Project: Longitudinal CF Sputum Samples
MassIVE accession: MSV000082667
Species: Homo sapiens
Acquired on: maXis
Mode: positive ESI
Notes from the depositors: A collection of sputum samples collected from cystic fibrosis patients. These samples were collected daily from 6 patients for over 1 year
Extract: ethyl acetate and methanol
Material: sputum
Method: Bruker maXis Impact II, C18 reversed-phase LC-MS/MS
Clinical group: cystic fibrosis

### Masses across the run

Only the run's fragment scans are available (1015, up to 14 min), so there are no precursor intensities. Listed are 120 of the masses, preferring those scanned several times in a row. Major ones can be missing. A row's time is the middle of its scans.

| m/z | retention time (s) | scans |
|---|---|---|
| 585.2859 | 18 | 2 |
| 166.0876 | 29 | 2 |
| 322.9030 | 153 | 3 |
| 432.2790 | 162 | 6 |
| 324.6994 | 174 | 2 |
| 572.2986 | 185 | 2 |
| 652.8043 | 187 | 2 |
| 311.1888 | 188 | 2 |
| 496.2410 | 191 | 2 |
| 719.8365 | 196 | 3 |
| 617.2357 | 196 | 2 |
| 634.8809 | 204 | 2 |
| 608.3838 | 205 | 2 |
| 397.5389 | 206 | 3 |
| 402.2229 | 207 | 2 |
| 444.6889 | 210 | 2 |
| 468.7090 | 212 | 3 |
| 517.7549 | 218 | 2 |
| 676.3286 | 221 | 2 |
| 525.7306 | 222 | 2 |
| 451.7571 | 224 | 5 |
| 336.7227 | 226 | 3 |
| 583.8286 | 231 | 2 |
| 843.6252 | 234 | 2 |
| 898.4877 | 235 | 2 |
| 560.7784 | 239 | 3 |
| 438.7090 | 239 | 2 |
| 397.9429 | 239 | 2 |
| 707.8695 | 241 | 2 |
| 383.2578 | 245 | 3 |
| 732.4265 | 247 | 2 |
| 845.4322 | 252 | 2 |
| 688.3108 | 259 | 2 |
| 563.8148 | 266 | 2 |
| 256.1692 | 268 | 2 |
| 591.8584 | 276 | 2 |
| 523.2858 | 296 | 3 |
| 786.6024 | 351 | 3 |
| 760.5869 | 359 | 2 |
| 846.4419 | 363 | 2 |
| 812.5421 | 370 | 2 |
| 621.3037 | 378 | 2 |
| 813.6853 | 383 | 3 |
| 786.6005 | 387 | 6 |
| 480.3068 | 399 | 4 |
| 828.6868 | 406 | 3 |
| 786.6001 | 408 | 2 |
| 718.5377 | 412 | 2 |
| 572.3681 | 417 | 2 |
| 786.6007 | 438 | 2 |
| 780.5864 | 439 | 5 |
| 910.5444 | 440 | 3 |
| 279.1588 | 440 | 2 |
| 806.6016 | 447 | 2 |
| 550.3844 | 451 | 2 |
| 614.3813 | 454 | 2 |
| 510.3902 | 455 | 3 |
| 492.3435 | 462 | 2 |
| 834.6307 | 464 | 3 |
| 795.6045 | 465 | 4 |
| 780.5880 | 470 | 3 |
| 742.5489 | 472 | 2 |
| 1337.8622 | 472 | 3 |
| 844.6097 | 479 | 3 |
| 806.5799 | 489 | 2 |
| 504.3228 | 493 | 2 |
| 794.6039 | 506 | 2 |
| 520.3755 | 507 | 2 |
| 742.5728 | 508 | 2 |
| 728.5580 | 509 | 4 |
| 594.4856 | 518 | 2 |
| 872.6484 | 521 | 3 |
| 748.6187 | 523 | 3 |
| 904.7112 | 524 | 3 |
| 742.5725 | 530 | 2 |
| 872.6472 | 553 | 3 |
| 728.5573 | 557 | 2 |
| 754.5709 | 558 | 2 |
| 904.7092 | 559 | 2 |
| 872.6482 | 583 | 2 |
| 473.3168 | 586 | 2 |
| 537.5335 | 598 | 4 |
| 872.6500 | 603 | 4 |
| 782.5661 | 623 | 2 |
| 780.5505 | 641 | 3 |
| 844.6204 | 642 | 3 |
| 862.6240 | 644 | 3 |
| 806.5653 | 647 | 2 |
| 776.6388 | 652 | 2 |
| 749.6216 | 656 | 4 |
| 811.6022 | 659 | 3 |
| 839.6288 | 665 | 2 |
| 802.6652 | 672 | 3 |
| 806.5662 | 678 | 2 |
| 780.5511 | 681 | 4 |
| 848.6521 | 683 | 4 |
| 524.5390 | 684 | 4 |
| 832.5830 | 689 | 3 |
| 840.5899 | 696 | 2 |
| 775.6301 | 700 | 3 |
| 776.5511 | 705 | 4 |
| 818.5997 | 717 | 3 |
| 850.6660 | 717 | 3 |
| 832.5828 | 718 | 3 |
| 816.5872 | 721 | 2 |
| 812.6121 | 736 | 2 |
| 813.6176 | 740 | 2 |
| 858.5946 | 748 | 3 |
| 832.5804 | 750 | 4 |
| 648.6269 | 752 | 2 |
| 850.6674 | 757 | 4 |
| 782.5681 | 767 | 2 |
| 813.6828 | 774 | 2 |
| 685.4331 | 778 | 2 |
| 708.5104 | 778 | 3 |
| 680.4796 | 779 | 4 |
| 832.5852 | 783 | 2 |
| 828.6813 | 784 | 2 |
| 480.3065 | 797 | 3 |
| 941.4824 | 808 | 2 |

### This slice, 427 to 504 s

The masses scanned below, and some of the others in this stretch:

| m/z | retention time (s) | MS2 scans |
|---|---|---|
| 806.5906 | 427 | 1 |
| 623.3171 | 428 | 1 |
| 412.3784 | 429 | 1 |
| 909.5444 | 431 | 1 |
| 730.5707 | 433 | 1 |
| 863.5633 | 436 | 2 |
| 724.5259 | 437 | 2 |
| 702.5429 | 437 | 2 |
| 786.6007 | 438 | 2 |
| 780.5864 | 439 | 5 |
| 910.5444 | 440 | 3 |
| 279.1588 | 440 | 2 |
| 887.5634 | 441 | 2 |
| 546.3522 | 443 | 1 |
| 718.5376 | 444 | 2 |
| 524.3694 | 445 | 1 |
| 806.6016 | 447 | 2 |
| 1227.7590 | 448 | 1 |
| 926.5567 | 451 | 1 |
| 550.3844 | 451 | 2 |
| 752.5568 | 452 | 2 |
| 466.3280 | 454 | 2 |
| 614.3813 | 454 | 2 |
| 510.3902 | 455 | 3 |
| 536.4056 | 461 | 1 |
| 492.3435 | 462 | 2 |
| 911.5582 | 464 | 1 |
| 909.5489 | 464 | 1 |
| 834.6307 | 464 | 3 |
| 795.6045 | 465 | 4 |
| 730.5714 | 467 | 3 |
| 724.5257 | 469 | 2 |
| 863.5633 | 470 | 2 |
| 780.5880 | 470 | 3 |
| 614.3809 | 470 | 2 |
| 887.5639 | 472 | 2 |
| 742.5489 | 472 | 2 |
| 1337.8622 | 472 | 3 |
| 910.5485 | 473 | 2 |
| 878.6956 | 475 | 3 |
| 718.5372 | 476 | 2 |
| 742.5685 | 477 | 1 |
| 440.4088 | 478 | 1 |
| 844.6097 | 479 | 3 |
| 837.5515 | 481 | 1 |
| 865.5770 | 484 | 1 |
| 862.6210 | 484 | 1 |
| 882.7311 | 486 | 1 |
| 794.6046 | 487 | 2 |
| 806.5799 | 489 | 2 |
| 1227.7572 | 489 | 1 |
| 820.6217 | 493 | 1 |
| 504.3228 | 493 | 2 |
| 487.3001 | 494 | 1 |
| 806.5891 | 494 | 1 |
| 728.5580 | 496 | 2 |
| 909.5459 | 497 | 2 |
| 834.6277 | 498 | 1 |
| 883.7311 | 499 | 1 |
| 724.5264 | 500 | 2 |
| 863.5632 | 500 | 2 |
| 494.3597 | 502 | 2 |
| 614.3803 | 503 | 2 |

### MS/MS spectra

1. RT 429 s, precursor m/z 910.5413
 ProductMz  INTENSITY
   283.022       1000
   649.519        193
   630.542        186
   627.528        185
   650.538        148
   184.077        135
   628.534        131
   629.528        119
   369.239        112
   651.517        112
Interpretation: Tentatively the lipid PI 38:4 (C47H83O13P, [M+Na]+). What was isolated is the M+1 isotope of that ion. (p = 0.59)

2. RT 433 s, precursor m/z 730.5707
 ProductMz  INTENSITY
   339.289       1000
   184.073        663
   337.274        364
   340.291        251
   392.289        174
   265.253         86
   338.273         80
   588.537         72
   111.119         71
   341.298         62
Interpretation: The ion is C41H81NO7P+. (p = 1.00). Likely class: Glycerophospholipids.
Peaks:
  392.289 C20H43NO4P+
  339.289 C21H39O3+
  337.274 C21H37O3+
  265.253 C18H33O+

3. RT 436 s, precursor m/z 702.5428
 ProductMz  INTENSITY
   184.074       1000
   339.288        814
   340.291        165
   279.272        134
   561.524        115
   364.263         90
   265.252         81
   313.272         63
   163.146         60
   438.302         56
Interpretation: The ion is C39H77NO7P+. (p = 1.00). Likely class: Glycerophospholipids.
Peaks:
  561.524 C37H69O3+
  339.288 C21H39O3+
  313.272 C19H37O3+
  265.252 C18H33O+
  163.146 C12H19+

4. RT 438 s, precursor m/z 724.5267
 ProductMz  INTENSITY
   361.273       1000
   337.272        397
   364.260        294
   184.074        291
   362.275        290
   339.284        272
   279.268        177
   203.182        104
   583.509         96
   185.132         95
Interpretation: The ion is C41H75NO7P+. (p = 0.98). Likely class: Glycerophospholipids.
Peaks:
  583.509 C39H67O3+
  361.273 C23H37O3+
  337.272 C21H37O3+
  279.268 C19H35O+
  185.132 C14H17+

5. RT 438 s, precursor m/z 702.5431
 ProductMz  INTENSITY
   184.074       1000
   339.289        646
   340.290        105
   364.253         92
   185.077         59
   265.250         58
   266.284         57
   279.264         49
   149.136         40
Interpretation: The ion is C39H77NO7P+. (p = 1.00). Likely class: Glycerophospholipids.
Peaks:
  339.289 C21H39O3+
  266.284 C18H36N+
  265.250 C18H33O+

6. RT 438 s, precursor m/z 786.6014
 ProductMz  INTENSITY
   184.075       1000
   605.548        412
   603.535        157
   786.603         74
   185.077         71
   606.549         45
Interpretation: Lipid: PC 36:2 (C44H84NO8P, [M+H]+).
Peaks:
  786.603 C44H85NO8P+ (precursor)
  605.548 C39H73O4+
  603.535 C39H71O4+

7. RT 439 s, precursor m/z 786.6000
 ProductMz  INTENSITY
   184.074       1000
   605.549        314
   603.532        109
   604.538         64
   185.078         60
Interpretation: [M+H]+ of PC 36:2, C44H84NO8P (rule-based lipid annotation). Only the total of carbons and double bonds is known.
Peaks:
  605.549 C39H73O4+
  603.532 C39H71O4+

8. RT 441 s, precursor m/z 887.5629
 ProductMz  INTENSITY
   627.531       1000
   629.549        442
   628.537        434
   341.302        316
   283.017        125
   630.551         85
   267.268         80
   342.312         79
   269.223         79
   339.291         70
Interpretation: Ion C47H84O13P+, likely [M+H]+ of C47H83O13P; structure open. (p = 0.94). Likely class: Glycerophospholipids.
Peaks:
  629.549 C41H73O4+
  627.531 C41H71O4+
  341.302 C21H41O3+
  339.291 C21H39O3+
  283.017 C15H8O4P+
  269.223 C20H29+
  267.268 C18H35O+

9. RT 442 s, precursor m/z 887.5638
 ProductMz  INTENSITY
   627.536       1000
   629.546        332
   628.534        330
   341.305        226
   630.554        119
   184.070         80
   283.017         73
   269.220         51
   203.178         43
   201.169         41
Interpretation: Ion C47H84O13P+, likely [M+H]+ of C47H83O13P; structure open. (p = 0.95). Likely class: Glycerophospholipids.
Peaks:
  629.546 C41H73O4+
  627.536 C41H71O4+
  341.305 C21H41O3+
  283.017 C15H8O4P+
  203.178 C15H23+

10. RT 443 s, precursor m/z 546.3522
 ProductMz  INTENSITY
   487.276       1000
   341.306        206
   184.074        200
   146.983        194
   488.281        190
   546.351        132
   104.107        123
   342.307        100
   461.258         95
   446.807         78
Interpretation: Likely the lipid PC O-18:0 (C26H54NO7P, [M+Na]+). (p = 0.87).
Peaks:
  546.351 C26H54NNaO7P+ (precursor)
  487.276 C23H45NaO7P+
  341.306 C21H41O3+
  146.983 C4H4O4P+
  104.107 C5H14NO+

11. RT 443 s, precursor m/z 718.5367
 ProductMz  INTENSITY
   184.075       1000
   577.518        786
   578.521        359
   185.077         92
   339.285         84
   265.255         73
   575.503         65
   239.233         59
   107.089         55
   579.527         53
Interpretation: The ion is C39H77NO8P+. (p = 1.00). Likely class: Glycerophospholipids.
Peaks:
  577.518 C37H69O4+
  575.503 C37H67O4+

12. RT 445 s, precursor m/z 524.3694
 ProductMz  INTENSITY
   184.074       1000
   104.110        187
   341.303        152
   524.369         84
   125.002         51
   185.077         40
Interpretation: Comes out with scan 10, and the two masses fit one molecule, C26H54NO7P, as [M+Na]+ there and [M+H]+ here. The ion is then C26H55NO7P+.
Peaks:
  524.369 C26H55NO7P+ (precursor)
  341.303 C21H41O3+

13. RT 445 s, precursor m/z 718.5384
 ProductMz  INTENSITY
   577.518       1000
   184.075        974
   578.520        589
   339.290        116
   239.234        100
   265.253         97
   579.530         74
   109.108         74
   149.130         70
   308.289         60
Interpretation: The ion is C39H77NO8P+. (p = 1.00). Likely class: Glycerophospholipids.
Peaks:
  577.518 C37H69O4+
  339.290 C21H39O3+
  265.253 C18H33O+
  239.234 C16H31O+

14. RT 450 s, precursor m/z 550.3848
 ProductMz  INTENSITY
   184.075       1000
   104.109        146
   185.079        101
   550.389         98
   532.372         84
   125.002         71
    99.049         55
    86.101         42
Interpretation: Lipid LPC 20:1 (C28H56NO7P, [M+H]+); chains and positions are not fixed. (p = 0.96).
Peaks:
  550.389 C28H57NO7P+ (precursor)
  532.372 C28H55NO6P+

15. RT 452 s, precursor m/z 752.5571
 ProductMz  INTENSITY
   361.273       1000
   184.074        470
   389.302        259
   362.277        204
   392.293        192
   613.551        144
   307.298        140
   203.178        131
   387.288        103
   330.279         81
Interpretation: The ion is C43H79NO7P+. (p = 0.99). Likely class: Glycerophospholipids.
Peaks:
  389.302 C25H41O3+
  387.288 C25H39O3+
  361.273 C23H37O3+
  330.279 C22H36NO+
  307.298 C21H39O+
  203.178 C15H23+

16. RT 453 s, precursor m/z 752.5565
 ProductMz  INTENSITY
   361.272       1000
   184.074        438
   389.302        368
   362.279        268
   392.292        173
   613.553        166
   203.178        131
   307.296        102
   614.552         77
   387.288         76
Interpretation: The ion is C43H79NO7P+. (p = 0.99). Likely class: Glycerophospholipids.
Peaks:
  614.552 C40H72NO3+
  613.553 C41H73O3+
  389.302 C25H41O3+
  387.288 C25H39O3+
  362.279 C19H41NO3P+
  361.272 C23H37O3+
  307.296 C21H39O+
  203.178 C15H23+

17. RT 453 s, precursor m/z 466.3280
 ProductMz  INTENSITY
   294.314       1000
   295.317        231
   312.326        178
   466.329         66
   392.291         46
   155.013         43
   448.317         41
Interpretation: Ion C23H49NO6P+, likely [M+H]+ of C23H48NO6P; structure open. (p = 0.98). Likely class: Glycerophospholipids.
Peaks:
  466.329 C23H49NO6P+ (precursor)
  448.317 C23H47NO5P+
  392.291 C20H43NO4P+
  312.326 C20H42NO+
  294.314 C20H40N+
Chance of each structure for C23H48NO6P [M+H]+:
  CCCCCCCCC=CCCCCCCCCNCCOP(=O)(O)OCC(O)CO (in silico): 9%
  not listed: 91%

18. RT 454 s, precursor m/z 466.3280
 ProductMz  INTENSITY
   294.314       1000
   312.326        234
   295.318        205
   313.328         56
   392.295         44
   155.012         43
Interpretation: Ion C23H49NO6P+, likely [M+H]+ of C23H48NO6P; structure open. (p = 0.98). Likely class: Glycerophospholipids.
Peaks:
  392.295 C20H43NO4P+
  312.326 C20H42NO+
  294.314 C20H40N+
Chance of each structure for C23H48NO6P [M+H]+:
  CCCCCCCCC=CCCCCCCCCNCCOP(=O)(O)OCC(O)CO (in silico): 9%
  not listed: 91%

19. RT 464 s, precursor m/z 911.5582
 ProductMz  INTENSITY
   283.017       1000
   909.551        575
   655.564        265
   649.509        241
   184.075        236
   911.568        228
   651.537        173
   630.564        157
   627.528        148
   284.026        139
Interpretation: Likely the lipid PI 38:3 (C47H85O13P, [M+Na]+). (p = 0.75)

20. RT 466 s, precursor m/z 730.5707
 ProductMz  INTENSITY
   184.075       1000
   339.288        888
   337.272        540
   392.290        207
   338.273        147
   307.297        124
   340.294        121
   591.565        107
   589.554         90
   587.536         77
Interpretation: The ion is C41H81NO7P+. (p = 1.00). Likely class: Glycerophospholipids.
Peaks:
  589.554 C39H73O3+
  587.536 C39H71O3+
  392.290 C20H43NO4P+
  339.288 C21H39O3+
  337.272 C21H37O3+
  307.297 C21H39O+

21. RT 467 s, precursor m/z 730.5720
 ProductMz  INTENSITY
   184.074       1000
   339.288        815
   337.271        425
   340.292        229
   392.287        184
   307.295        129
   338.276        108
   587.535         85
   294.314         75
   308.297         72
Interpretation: The ion is C41H81NO7P+. (p = 1.00). Likely class: Glycerophospholipids.
Peaks:
  339.288 C21H39O3+
  337.271 C21H37O3+
  294.314 C20H40N+

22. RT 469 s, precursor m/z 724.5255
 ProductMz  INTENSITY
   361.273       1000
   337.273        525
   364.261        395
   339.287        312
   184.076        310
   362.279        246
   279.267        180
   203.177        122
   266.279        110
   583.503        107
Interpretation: The ion is C41H75NO7P+. (p = 0.98). Likely class: Glycerophospholipids.
Peaks:
  583.503 C39H67O3+
  361.273 C23H37O3+
  339.287 C21H39O3+
  337.273 C21H37O3+
  279.267 C19H35O+
  203.177 C15H23+

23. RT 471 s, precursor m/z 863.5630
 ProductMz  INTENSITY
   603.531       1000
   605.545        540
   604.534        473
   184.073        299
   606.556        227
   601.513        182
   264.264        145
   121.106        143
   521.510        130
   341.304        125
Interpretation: Ion C45H84O13P+, likely [M+H]+ of C45H83O13P; structure open. (p = 0.75). Likely class: Glycerophospholipids.
Peaks:
  603.531 C39H71O4+
  521.510 C38H65+
  341.304 C21H41O3+

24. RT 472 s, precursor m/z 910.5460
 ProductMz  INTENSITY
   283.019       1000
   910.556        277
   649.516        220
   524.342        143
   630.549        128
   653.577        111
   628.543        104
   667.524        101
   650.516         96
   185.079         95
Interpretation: Tentatively the lipid PI 38:4 (C47H83O13P, [M+Na]+). What was isolated is the M+1 isotope of that ion. (p = 0.66)

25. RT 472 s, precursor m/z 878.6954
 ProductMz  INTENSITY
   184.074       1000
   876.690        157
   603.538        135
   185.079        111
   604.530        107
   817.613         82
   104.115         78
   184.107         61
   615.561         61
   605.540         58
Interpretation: Ion C52H97NO7P+, likely [M+H]+ of C52H96NO7P; structure open. (p = 0.75).
Peaks:
  604.530 C38H70NO4+
  603.538 C39H71O4+

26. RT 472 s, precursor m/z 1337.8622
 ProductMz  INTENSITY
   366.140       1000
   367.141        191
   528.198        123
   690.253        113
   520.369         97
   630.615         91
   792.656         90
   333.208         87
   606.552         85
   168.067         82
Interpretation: Best ion formula, uncertain: C68H125N2O23+. (p = 0.69). Likely class: Sphingolipids.
Peaks:
  366.140 C14H24NO10+
  168.067 C8H10NO3+
Chance of each structure for C68H124N2O23 [M+H]+:
  GA1 d18:1/24:1, CCCCCCCCC=CCCCCCCCCCCCCCC(=O)NC(COC1OC(CO)C(OC2OC(CO)C(OC3OC(CO)C(O)C(OC4OC(CO)C(O)C(O)C4O)C3NC(C)=O)C(O)C2O)C(O)C1O)C(O)C=CCCCCCCCCCCCCC: 10%
  Gb4Cer d18:1/24:1, CCCCCCCCC=CCCCCCCCCCCCCCC(=O)NC(COC1OC(CO)C(OC2OC(CO)C(OC3OC(CO)C(O)C(OC4OC(CO)C(O)C(O)C4NC(C)=O)C3O)C(O)C2O)C(O)C1O)C(O)C=CCCCCCCCCCCCCC: 7%
  GA1 d20:0/22:2, CCCCCC=CCC=CCCCCCCCCCCCC(=O)NC(COC1OC(CO)C(OC2OC(CO)C(OC3OC(CO)C(O)C(OC4OC(CO)C(O)C(O)C4O)C3NC(C)=O)C(O)C2O)C(O)C1O)C(O)CCCCCCCCCCCCCCCCC: 7%
  GA1 d20:1/22:1, CCCCCCCCC=CCCCCCCCCCCCC(=O)NC(COC1OC(CO)C(OC2OC(CO)C(OC3OC(CO)C(O)C(OC4OC(CO)C(O)C(O)C4O)C3NC(C)=O)C(O)C2O)C(O)C1O)C(O)C=CCCCCCCCCCCCCCCC: 3%
  not listed: 73%

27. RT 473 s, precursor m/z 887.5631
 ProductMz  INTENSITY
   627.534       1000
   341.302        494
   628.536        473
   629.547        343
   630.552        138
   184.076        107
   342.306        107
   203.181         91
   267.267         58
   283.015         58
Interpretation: Ion C47H84O13P+, likely [M+H]+ of C47H83O13P; structure open. (p = 0.96). Likely class: Glycerophospholipids.
Peaks:
  629.547 C41H73O4+
  627.534 C41H71O4+
  341.302 C21H41O3+
  283.015 C15H8O4P+
  267.267 C18H35O+
  203.181 C15H23+

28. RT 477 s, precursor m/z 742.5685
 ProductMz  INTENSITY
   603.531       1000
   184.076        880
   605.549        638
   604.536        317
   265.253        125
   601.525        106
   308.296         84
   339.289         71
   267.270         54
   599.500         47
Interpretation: Ion C42H81NO7P+, likely [M+H]+ of C42H80NO7P; structure open. (p = 0.81). Likely class: Glycerophospholipids. This scan alone may not settle the call.
Peaks:
  605.549 C39H73O4+
  603.531 C39H71O4+
  599.500 C39H67O4+
  339.289 C21H39O3+
  308.296 C20H38NO+
  265.253 C18H33O+

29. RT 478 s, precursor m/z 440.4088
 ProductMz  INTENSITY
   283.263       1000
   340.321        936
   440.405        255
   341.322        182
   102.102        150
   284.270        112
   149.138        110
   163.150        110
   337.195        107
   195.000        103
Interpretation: Best ion formula, uncertain: C27H54NO3+. (p = 0.72).
Peaks:
  440.405 C27H54NO3+ (precursor)
  340.321 C21H42NO2+
  283.263 C18H35O2+

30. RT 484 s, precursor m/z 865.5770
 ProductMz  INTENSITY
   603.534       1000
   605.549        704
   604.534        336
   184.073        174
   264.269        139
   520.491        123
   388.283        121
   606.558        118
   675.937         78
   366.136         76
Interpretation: Likely the lipid PI 36:1 (C45H85O13P, [M+H]+). (p = 0.75).
Peaks:
  605.549 C39H73O4+
  603.534 C39H71O4+

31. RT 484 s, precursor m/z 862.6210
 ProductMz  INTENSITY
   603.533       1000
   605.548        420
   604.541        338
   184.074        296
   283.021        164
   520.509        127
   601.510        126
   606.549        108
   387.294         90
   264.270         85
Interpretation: Tentatively the lipid Hex2Cer 34:1;O2 (C46H87NO13, [M+H]+). This scan alone may not settle the call. (p = 0.69).
Peaks:
  605.548 C39H73O4+
  603.533 C39H71O4+
  520.509 C34H66NO2+
  264.270 C18H34N+

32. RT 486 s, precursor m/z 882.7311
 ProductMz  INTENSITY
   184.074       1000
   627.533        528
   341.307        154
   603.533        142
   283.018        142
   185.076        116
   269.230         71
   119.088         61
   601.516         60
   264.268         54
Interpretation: Level 3: PC O-44:3 | C52H100NO7P | [M+H]+. Sum composition; the individual chains are not resolved.
Peaks:
  603.533 C39H71O4+
  601.516 C39H69O4+
  264.268 C18H34N+

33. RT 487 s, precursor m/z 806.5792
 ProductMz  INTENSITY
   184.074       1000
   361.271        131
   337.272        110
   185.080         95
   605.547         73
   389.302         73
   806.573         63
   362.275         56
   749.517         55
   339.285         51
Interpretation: Best ion formula, uncertain: C45H86KNO6P+. Another ion of the same compound would help confirm this. (p = 0.66).
Peaks:
  806.573 C45H86KNO6P+ (precursor)
  749.517 C42H79KO6P+
  389.302 C25H41O3+
  361.271 C23H37O3+
  339.285 C21H39O3+
  337.272 C21H37O3+

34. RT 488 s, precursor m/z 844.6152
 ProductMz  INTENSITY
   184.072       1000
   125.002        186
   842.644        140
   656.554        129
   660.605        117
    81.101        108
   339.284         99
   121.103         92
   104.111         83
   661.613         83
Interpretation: Lipid: PC O-42:8 (C50H86NO7P, [M+H]+).
Peaks:
  661.613 C43H81O4+

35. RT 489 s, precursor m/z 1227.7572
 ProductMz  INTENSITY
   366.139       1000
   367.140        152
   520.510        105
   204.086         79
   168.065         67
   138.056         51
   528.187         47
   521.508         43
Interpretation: Tentatively CCCCCCCCCCCCCC=CC(O)C(COC1OC(CO)C(OC2OC(CO)C(OC3OC(CO)C(O)C(O)C3NC(C)=O)C(OC3OC(CO)C(O)C(O)C3O)C2O)C(O)C1O)NC(=O)CCCCCCCCCCCCCCC or a related isomer (C60H110N2O23, [M+H]+). (p = 0.52).
Peaks:
  366.139 C14H24NO10+
  204.086 C8H14NO5+
  168.065 C8H10NO3+
  138.056 C7H8NO2+

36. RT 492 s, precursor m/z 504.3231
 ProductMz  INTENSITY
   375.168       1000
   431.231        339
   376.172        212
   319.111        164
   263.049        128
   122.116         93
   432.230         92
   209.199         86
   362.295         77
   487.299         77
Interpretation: [M+NH4]+ of C29H43O4P; best candidate, uncertain: CC(C)(C)c1cc2c(c(C(C)(C)C)c1)OP(=O)(O)Oc1c(cc(C(C)(C)C)cc1C(C)(C)C)C2. (p = 0.58).
Peaks:
  487.299 C29H44O4P+
  432.230 C24H35NO4P+
  431.231 C25H36O4P+
  375.168 C21H28O4P+
  319.111 C17H20O4P+
Chance of each structure for C29H43O4P [M+NH4]+:
  CC(C)(C)c1cc2c(c(C(C)(C)C)c1)OP(=O)(O)Oc1c(cc(C(C)(C)C)cc1C(C)(C)C)C2: 58%
  not listed: 42%

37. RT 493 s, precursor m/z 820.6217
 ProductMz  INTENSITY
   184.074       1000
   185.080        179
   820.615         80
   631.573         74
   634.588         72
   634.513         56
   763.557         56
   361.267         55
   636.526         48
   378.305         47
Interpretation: Level 3: PC O-40:6 | C48H86NO7P | [M+H]+. Only the total of carbons and double bonds is known.
Peaks:
  820.615 C48H87NO7P+ (precursor)
  763.557 C45H80O7P+
  634.513 C35H73NO6P+

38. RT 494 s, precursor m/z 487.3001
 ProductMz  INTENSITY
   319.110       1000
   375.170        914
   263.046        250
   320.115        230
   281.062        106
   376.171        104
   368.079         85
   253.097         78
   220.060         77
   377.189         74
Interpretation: Appears at about the same time as scan 36, and the two masses fit one molecule, C29H43O4P, as [M+NH4]+ there and [M+H]+ here. [M+H]+ of C29H43O4P; best candidate, uncertain: CC(C)(C)c1cc2c(c(C(C)(C)C)c1)OP(=O)(O)Oc1c(cc(C(C)(C)C)cc1C(C)(C)C)C2. (p = 0.54).
Peaks:
  377.189 C21H30O4P+
  375.170 C21H28O4P+
  319.110 C17H20O4P+
  263.046 C13H12O4P+
  253.097 C13H18O3P+
Chance of each structure for C29H43O4P [M+H]+:
  CC(C)(C)c1cc2c(c(C(C)(C)C)c1)OP(=O)(O)Oc1c(cc(C(C)(C)C)cc1C(C)(C)C)C2: 54%
  not listed: 46%

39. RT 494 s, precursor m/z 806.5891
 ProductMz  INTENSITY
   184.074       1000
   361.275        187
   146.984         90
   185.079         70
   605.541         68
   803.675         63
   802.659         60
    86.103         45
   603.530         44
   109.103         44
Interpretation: Likely the lipid PC 35:1;O2 (C43H84NO10P, [M+H]+). (p = 0.71).
Peaks:
  603.530 C39H71O4+
  361.275 C23H37O3+
  146.984 C4H4O4P+

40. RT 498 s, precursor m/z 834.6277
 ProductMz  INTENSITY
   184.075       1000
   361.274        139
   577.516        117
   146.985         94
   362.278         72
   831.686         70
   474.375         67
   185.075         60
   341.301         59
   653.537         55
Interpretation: Best ion formula, uncertain: C49H89NO7P+.
Peaks:
  577.516 C37H69O4+
  362.278 C19H41NO3P+
  361.274 C23H37O3+
  341.301 C21H41O3+
  146.985 C4H4O4P+

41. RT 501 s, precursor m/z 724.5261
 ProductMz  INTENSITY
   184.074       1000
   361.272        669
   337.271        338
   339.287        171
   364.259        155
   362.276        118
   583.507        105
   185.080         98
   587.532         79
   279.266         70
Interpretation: The ion is C41H75NO7P+. (p = 0.94). Likely class: Glycerophospholipids.
Peaks:
  583.507 C39H67O3+
  364.259 C18H39NO4P+
  361.272 C23H37O3+
  339.287 C21H39O3+
  337.271 C21H37O3+
  279.266 C19H35O+

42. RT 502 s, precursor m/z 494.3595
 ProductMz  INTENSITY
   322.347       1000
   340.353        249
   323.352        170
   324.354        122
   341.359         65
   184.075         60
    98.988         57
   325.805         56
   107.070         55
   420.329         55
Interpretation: Lipid LPE O-20:1 (C25H52NO6P, [M+H]+); chains and positions are not fixed. (p = 0.93).
Peaks:
  322.347 C22H44N+
  107.070 C4H11O3+

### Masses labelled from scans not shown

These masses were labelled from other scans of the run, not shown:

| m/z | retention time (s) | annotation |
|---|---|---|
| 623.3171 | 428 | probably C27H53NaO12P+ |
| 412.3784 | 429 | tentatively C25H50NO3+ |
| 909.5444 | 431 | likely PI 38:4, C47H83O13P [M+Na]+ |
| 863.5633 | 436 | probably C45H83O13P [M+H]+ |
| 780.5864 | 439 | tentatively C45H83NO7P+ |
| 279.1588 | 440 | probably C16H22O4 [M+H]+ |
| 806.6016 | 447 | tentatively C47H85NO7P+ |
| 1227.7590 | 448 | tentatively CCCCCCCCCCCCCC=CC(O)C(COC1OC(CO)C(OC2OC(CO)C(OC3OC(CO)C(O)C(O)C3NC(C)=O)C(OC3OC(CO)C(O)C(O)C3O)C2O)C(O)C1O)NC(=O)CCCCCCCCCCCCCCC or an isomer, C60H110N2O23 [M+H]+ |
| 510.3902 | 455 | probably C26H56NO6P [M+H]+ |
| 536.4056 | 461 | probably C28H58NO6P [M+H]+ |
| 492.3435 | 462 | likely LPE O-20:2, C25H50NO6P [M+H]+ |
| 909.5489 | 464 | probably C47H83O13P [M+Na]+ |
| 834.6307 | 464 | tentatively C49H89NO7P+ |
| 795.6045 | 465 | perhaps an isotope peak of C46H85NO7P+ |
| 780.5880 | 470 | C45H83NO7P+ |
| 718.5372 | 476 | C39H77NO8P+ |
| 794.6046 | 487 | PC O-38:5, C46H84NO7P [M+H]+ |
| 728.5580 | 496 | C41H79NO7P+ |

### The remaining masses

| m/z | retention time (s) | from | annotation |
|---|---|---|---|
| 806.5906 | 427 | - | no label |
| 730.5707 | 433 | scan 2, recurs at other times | C41H81NO7P+ (perhaps background, or a peak's tail) |
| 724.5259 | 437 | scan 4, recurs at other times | C41H75NO7P+ (perhaps background, or a peak's tail) |
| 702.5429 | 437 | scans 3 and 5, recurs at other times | C39H77NO7P+ (perhaps background, or a peak's tail) |
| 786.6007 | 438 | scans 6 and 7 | PC 36:2, C44H84NO8P [M+H]+ |
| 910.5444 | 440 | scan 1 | perhaps an isotope peak of C47H83NaO13P+ |
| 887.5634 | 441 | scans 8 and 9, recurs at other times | probably C47H83O13P [M+H]+ (perhaps background, or a peak's tail) |
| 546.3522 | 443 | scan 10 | likely PC O-18:0, C26H54NO7P [M+Na]+ |
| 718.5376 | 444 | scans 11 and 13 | C39H77NO8P+ |
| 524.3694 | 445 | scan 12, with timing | probably [M+H]+ of the molecule that gives 546.3522 (likely PC O-18:0) |
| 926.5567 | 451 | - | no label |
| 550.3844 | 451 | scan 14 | LPC 20:1, C28H56NO7P [M+H]+ |
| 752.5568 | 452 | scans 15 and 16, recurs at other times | C43H79NO7P+ (perhaps background, or a peak's tail) |
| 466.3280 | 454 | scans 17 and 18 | probably C23H48NO6P [M+H]+ |
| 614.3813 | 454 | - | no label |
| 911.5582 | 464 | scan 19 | likely PI 38:3, C47H85O13P [M+Na]+ |
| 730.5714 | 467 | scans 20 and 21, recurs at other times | C41H81NO7P+ (perhaps background, or a peak's tail) |
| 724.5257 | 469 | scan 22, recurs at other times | C41H75NO7P+ (perhaps background, or a peak's tail) |
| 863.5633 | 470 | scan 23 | probably C45H83O13P [M+H]+ |
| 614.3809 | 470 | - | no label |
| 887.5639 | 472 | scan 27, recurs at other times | probably C47H83O13P [M+H]+ (perhaps background, or a peak's tail) |
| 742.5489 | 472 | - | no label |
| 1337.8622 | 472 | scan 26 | tentatively C68H125N2O23+ |
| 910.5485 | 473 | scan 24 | perhaps an isotope peak of C47H83NaO13P+ |
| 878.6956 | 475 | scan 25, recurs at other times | probably C52H96NO7P [M+H]+ (perhaps background, or a peak's tail) |
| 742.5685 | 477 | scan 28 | probably C42H80NO7P [M+H]+ |
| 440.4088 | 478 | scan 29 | tentatively C27H54NO3+ |
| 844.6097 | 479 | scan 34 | PC O-42:8, C50H86NO7P [M+H]+ |
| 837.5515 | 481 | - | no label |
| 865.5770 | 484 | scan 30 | likely PI 36:1, C45H85O13P [M+H]+ |
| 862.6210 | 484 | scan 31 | tentatively Hex2Cer 34:1;O2, C46H87NO13 [M+H]+ |
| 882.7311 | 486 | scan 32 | PC O-44:3, C52H100NO7P [M+H]+ |
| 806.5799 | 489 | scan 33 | tentatively C45H86KNO6P+ |
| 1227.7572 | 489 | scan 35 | tentatively CCCCCCCCCCCCCC=CC(O)C(COC1OC(CO)C(OC2OC(CO)C(OC3OC(CO)C(O)C(O)C3NC(C)=O)C(OC3OC(CO)C(O)C(O)C3O)C2O)C(O)C1O)NC(=O)CCCCCCCCCCCCCCC or an isomer, C60H110N2O23 [M+H]+ |
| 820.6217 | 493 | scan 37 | PC O-40:6, C48H86NO7P [M+H]+ |
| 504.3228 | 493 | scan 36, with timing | probably [M+NH4]+ of the molecule that gives 487.3001 (C29H43O4P), usually a lab contaminant |
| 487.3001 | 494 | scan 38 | tentatively CC(C)(C)c1cc2c(c(C(C)(C)C)c1)OP(=O)(O)Oc1c(cc(C(C)(C)C)cc1C(C)(C)C)C2, C29H43O4P [M+H]+, usually a lab contaminant |
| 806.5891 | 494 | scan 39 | likely PC 35:1;O2, C43H84NO10P [M+H]+ |
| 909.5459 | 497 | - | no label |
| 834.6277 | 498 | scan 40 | tentatively C49H89NO7P+ |
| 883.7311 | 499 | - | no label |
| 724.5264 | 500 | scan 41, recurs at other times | C41H75NO7P+ (perhaps background, or a peak's tail) |
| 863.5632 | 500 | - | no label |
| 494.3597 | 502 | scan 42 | LPE O-20:1, C25H52NO6P [M+H]+ |
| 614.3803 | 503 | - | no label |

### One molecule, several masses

- At 443 s, 2 masses probably come from one molecule, likely PC O-18:0 (C26H54NO7P): 546.3522 [M+Na]+ and 524.3694 [M+H]+.
- At 494 s, 2 masses probably come from one molecule, tentatively CC(C)(C)c1cc2c(c(C(C)(C)C)c1)OP(=O)(O)Oc1c(cc(C(C)(C)C)cc1C(C)(C)C)C2 (C29H43O4P), usually a lab contaminant: 487.3001 [M+H]+ and 504.3228 [M+NH4]+.